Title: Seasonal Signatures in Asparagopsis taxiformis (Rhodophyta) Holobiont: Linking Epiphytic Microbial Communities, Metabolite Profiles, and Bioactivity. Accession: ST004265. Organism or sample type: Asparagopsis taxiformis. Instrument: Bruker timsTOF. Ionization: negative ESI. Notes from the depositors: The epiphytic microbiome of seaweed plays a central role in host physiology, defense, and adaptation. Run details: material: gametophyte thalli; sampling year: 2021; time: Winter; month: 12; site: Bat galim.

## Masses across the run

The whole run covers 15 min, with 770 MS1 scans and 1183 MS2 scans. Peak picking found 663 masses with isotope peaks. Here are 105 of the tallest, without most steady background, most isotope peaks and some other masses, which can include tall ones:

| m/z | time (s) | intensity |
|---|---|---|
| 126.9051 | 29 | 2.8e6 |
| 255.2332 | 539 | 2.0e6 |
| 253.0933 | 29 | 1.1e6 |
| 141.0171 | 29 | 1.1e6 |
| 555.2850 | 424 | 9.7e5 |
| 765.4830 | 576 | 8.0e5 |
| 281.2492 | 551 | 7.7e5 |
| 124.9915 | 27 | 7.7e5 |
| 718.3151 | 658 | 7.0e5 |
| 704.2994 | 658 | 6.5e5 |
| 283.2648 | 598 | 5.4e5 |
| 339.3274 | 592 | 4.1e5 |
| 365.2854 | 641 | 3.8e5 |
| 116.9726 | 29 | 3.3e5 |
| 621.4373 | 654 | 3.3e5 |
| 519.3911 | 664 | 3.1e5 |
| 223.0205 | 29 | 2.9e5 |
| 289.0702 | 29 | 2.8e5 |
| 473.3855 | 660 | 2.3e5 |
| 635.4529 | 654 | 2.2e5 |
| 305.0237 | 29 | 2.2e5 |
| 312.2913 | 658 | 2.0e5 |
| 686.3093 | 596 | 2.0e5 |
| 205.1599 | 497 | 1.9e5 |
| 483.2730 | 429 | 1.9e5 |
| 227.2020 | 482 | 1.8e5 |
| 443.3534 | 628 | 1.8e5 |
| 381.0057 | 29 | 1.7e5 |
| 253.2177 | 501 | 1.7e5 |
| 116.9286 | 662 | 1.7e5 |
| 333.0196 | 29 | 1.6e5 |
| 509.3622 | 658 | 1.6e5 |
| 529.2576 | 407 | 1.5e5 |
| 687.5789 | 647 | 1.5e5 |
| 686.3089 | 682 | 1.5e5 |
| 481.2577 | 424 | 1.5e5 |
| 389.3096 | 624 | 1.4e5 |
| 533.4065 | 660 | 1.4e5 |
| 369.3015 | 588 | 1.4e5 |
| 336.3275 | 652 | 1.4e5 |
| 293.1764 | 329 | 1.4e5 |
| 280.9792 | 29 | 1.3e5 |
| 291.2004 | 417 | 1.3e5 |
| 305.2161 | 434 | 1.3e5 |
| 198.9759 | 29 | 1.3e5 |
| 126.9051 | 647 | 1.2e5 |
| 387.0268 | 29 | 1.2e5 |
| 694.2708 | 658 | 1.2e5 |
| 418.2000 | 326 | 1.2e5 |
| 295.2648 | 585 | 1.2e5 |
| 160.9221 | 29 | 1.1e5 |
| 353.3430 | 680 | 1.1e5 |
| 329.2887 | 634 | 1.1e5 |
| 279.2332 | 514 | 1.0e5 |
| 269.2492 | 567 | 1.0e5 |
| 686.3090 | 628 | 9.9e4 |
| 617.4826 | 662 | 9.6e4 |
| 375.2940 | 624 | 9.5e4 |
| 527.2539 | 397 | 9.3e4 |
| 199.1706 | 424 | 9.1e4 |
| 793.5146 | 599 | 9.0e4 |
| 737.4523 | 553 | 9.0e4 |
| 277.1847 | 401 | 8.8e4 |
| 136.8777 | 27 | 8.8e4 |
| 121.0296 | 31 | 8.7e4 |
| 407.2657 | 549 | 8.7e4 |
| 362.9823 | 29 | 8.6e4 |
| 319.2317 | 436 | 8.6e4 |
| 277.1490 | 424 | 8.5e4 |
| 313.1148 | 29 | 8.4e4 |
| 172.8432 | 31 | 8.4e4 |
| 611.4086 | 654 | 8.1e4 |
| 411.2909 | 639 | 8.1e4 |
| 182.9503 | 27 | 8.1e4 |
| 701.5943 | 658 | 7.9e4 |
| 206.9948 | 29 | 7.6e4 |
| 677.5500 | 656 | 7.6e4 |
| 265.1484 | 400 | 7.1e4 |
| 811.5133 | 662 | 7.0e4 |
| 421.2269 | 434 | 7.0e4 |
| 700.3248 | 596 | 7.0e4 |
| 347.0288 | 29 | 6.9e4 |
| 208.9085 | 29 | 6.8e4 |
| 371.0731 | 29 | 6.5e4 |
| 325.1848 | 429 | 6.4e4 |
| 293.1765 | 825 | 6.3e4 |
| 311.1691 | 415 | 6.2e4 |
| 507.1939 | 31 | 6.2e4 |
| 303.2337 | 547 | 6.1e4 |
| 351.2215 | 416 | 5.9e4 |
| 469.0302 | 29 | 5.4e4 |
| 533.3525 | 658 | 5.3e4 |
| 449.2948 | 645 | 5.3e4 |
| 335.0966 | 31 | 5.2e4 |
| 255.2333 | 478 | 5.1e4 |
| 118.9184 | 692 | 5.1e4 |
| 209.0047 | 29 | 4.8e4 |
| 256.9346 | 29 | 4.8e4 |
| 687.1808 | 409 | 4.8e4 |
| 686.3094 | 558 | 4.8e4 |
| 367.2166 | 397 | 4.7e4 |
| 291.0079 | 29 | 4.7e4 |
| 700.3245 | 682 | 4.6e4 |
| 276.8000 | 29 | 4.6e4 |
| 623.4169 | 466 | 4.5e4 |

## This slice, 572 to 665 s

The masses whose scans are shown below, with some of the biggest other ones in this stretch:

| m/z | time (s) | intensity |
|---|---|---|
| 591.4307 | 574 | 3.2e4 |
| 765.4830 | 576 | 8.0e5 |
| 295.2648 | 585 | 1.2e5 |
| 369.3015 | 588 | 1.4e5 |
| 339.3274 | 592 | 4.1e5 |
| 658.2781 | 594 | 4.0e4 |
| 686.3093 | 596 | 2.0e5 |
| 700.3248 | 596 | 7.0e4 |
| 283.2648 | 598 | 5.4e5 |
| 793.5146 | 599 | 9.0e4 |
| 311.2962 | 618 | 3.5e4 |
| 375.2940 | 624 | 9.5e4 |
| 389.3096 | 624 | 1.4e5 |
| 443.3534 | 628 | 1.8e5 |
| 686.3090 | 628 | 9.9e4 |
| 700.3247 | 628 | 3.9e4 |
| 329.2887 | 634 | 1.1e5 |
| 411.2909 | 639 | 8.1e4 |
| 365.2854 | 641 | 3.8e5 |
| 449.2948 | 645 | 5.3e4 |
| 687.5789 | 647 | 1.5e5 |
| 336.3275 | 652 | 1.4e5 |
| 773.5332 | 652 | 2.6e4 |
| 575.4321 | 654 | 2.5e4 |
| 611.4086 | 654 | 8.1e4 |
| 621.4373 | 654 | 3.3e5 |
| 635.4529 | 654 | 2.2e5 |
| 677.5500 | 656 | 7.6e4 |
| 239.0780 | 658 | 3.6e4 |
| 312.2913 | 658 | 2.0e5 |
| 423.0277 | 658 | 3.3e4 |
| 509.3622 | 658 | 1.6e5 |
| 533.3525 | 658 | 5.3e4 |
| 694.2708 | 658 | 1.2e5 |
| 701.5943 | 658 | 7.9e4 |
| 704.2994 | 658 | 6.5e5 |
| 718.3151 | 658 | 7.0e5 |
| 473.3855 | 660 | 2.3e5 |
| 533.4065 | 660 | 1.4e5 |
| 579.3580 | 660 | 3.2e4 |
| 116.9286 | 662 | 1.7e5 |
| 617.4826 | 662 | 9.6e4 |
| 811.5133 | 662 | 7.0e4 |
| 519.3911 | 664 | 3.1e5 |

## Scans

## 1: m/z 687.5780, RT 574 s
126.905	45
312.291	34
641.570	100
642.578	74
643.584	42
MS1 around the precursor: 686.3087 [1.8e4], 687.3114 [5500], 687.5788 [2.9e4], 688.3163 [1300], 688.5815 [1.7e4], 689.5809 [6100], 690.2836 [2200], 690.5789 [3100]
Reads as inorganic or metal-containing ion.

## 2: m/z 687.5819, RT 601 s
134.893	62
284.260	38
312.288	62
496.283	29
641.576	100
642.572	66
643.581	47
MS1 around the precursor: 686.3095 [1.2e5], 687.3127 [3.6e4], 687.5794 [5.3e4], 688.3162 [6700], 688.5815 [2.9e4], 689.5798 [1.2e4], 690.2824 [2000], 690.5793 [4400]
Ion formula probably C40H79O8-. A better scan would help confirm this. Some main peaks are unassigned, so the spectrum may be mixed.

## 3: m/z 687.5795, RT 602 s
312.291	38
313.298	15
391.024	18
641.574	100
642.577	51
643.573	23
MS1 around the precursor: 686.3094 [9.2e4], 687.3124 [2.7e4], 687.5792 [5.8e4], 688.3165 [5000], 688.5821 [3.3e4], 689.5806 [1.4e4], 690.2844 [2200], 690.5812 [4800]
Reads as inorganic or metal-containing ion.

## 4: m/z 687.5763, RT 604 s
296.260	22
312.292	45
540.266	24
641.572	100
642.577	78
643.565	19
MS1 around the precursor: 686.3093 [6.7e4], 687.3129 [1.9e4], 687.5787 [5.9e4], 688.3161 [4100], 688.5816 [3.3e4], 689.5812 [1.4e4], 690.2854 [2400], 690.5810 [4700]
Reads as inorganic or metal-containing ion.

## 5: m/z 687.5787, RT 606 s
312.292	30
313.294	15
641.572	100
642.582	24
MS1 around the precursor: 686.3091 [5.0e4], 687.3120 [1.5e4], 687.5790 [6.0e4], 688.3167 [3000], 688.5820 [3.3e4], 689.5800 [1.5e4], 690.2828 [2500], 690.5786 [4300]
Ion formula probably C40H79O8-. A better scan would help confirm this.
Fragment ions: 641.572 C39H77O6-

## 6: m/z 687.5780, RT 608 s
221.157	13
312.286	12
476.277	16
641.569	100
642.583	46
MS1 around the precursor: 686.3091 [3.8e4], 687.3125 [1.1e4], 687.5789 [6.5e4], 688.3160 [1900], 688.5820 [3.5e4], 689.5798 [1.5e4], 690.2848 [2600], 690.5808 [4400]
Ion formula probably C40H79O8-. A better scan would help confirm this.

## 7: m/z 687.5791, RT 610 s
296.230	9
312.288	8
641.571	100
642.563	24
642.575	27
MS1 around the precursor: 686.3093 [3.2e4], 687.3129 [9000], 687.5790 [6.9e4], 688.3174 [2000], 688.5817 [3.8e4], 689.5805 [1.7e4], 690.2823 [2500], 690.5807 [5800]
Ion formula probably C40H79O8-. A better scan would help confirm this.
Fragment ions: 641.571 C39H77O6-

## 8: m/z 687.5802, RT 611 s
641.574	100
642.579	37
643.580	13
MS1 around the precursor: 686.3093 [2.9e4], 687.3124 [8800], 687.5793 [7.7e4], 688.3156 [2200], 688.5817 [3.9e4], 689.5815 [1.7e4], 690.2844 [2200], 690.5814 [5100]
Reads as inorganic or metal-containing ion.

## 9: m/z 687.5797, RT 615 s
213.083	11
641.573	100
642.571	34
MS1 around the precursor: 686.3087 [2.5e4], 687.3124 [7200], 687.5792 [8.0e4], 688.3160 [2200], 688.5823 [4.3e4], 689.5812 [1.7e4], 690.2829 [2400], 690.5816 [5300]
Ion formula probably C40H79O8-. A better scan would help confirm this.
Fragment ions: 641.573 C39H77O6-

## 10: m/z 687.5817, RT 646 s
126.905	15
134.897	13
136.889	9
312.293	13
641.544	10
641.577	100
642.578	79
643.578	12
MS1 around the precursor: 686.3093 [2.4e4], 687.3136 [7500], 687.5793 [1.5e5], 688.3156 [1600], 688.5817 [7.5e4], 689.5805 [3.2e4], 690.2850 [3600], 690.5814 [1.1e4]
Reads as inorganic or metal-containing ion.

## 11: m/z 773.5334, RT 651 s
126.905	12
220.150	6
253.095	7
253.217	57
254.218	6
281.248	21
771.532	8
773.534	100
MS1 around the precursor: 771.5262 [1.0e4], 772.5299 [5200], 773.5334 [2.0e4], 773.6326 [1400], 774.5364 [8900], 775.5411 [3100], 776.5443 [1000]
C42H78O10P-; most likely C42H79O10P as [M-H]-. No structure assigned. Class: Glycerophospholipids.
Fragment ions: 253.217 C16H29O2- | 281.248 C18H33O2-

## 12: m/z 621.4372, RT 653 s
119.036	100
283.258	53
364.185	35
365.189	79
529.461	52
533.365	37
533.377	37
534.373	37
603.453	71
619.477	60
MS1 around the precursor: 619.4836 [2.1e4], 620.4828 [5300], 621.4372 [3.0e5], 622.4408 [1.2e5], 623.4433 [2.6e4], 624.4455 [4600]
Ion formula probably C36H61O8-. Some main peaks are unassigned, so the spectrum may be mixed.

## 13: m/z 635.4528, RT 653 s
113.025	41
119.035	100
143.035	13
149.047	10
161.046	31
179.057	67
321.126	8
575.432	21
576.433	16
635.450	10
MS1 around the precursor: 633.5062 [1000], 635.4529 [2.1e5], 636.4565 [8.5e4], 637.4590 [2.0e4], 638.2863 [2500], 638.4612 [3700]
[M+CH3COO]- of C35H60O6; probably Daucosterol, CCC(CCC(C)C1CCC2C3CC=C4CC(OC5OC(CO)C(O)C(O)C5O)CCC4(C)C3CCC12C)C(C)C or a near isomer. Class: Steroids and steroid derivatives.
Fragment ions: 113.025 C5H5O3- | 119.035 C4H7O4- | 143.035 C6H7O4- | 161.046 C6H9O5- | 179.057 C6H11O6- | 575.432 C35H59O6- | 635.450 C37H63O8- (precursor)
Chance of each structure for C35H60O6 [M+CH3COO]-: Daucosterol, CCC(CCC(C)C1CCC2C3CC=C4CC(OC5OC(CO)C(O)C(O)C5O)CCC4(C)C3CCC12C)C(C)C, p=38% | CCC(CCC(C)C1CCC2C3CC=C4CC(OC5OC(CO)C(O)C(O)C5O)CCC4(C)C3CC(C)C12)C(C)C, p=4% | CCC(CCC(C)C1CCC2(C)C3CC=C4CC(OC5OC(CO)C(O)C(O)C5O)CCC4C3CCC12C)C(C)C, p=3% | other, p=55%

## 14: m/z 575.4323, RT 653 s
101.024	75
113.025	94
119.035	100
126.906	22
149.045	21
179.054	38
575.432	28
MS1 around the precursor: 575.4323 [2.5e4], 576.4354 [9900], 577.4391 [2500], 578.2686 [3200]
Comes out with scan 13, and together they fit one molecule, C35H60O6, as [M+CH3COO]- there and [M-H]- here. Tentatively Daucosterol, CCC(CCC(C)C1CCC2C3CC=C4CC(OC5OC(CO)C(O)C(O)C5O)CCC4(C)C3CCC12C)C(C)C or a related isomer (C35H60O6, [M-H]-).
Fragment ions: 101.024 C4H5O3- | 113.025 C5H5O3- | 119.035 C4H7O4- | 149.045 C5H9O5- | 575.432 C35H59O6- (precursor)

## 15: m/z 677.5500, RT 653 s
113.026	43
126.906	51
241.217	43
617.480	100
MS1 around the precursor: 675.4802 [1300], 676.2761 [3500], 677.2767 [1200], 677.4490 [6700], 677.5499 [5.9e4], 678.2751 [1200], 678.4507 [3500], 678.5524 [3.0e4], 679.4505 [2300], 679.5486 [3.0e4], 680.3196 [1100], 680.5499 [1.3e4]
Reads as inorganic or metal-containing ion. A better scan would help confirm this.

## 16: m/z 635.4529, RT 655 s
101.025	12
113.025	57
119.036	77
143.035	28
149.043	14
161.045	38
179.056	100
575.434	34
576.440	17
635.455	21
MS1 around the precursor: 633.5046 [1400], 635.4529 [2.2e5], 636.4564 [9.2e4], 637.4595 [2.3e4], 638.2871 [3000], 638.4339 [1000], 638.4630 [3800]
[M+CH3COO]- of C35H60O6; probably Daucosterol, CCC(CCC(C)C1CCC2C3CC=C4CC(OC5OC(CO)C(O)C(O)C5O)CCC4(C)C3CCC12C)C(C)C or a near isomer. Class: Steroids and steroid derivatives.
Fragment ions: 101.025 C4H5O3- | 113.025 C5H5O3- | 119.036 C4H7O4- | 143.035 C6H7O4- | 161.045 C6H9O5- | 179.056 C6H11O6- | 575.434 C35H59O6- | 576.440 C35H60O6-• | 635.455 C37H63O8- (precursor)
Chance of each structure for C35H60O6 [M+CH3COO]-: Daucosterol, CCC(CCC(C)C1CCC2C3CC=C4CC(OC5OC(CO)C(O)C(O)C5O)CCC4(C)C3CCC12C)C(C)C, p=38% | CCC(CCC(C)C1CCC2C3CC=C4CC(OC5OC(CO)C(O)C(O)C5O)CCC4(C)C3CC(C)C12)C(C)C, p=4% | CCC(CCC(C)C1CCC2(C)C3CC=C4CC(OC5OC(CO)C(O)C(O)C5O)CCC4C3CCC12C)C(C)C, p=3% | other, p=55%

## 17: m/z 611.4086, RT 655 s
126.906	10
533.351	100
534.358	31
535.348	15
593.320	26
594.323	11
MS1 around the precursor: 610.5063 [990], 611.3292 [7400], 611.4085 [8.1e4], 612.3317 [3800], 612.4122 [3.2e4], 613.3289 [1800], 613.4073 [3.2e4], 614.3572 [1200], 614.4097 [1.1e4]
Appears at about the same time as scan 13, and the two masses fit one molecule, C35H60O6, as [M+CH3COO]- there and [M+Cl]- here. The ion is then C35H60ClO6-.

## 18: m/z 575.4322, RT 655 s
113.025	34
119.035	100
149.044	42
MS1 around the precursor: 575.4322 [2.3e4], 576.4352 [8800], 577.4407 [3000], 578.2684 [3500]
Elutes with scan 13, and the two masses fit one molecule, C35H60O6, as [M+CH3COO]- there and [M-H]- here. The ion is then C35H59O6-.
Fragment ions: 113.025 C5H5O3- | 119.035 C4H7O4-

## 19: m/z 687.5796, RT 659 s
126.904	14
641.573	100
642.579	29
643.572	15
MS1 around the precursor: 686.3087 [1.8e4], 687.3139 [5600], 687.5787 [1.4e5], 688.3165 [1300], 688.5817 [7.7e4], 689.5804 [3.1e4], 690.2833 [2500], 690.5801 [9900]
Ion formula probably C40H79O8-. A better scan would help confirm this.
Fragment ions: 641.573 C39H77O6-

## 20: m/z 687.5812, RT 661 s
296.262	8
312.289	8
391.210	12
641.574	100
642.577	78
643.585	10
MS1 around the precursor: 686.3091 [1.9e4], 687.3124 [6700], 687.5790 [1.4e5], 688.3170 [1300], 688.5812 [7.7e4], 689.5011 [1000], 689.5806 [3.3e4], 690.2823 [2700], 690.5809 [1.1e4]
Reads as inorganic or metal-containing ion.

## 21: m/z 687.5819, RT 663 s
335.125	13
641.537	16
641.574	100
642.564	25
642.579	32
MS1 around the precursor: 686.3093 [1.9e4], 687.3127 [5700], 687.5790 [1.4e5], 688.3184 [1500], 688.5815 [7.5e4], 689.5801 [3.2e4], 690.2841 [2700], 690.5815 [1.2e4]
Reads as inorganic or metal-containing ion.

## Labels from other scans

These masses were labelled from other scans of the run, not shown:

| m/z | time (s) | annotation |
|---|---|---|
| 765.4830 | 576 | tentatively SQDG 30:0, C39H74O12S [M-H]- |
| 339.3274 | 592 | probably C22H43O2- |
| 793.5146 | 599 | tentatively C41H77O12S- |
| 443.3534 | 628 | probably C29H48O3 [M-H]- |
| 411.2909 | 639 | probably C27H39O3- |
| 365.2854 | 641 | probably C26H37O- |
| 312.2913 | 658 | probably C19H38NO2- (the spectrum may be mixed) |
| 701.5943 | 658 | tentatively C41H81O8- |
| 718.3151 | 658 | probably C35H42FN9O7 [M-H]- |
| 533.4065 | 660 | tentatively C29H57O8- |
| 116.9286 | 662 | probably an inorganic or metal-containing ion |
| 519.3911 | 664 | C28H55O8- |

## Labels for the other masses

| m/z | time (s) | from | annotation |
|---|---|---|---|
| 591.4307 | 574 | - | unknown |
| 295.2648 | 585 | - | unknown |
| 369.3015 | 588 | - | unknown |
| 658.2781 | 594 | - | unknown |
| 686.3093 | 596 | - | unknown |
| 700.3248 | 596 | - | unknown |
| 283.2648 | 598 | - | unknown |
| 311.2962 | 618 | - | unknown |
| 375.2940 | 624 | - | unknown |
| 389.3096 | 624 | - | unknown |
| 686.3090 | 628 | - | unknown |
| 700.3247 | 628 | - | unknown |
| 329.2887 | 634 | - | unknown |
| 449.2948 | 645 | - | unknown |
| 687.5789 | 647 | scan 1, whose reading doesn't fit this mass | unknown |
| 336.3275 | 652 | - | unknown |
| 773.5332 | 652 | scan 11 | probably C42H79O10P [M-H]- |
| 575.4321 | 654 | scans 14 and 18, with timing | probably [M-H]- of the molecule that gives 635.4529 (likely Daucosterol or an isomer) |
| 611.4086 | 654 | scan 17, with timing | probably [M+Cl]- of the molecule that gives 635.4529 (likely Daucosterol or an isomer) |
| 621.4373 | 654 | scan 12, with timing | probably [M+HCOO]- of the molecule that gives 635.4529 (likely Daucosterol or an isomer) |
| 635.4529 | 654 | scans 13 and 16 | likely Daucosterol or an isomer, C35H60O6 [M+CH3COO]- |
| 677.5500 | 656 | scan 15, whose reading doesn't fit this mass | unknown |
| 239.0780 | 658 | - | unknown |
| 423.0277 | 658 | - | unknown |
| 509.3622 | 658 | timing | probably [M+Cl]- of the molecule that gives 519.3911 (C27H54O6) |
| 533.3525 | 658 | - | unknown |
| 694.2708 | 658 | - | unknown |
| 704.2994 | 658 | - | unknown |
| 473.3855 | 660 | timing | probably [M-H]- of the molecule that gives 519.3911 (C27H54O6) |
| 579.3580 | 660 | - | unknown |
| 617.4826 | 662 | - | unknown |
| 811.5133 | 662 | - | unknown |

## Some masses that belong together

- At 654 s, 4 masses probably come from one molecule, likely Daucosterol or an isomer (C35H60O6): 635.4529 [M+CH3COO]-, 575.4321 [M-H]-, 621.4373 [M+HCOO]- and 611.4086 [M+Cl]-.
- At 664 s, 3 masses probably come from one molecule, C27H54O6: 519.3911 [M+HCOO]-, 473.3855 [M-H]- and 509.3622 [M+Cl]-.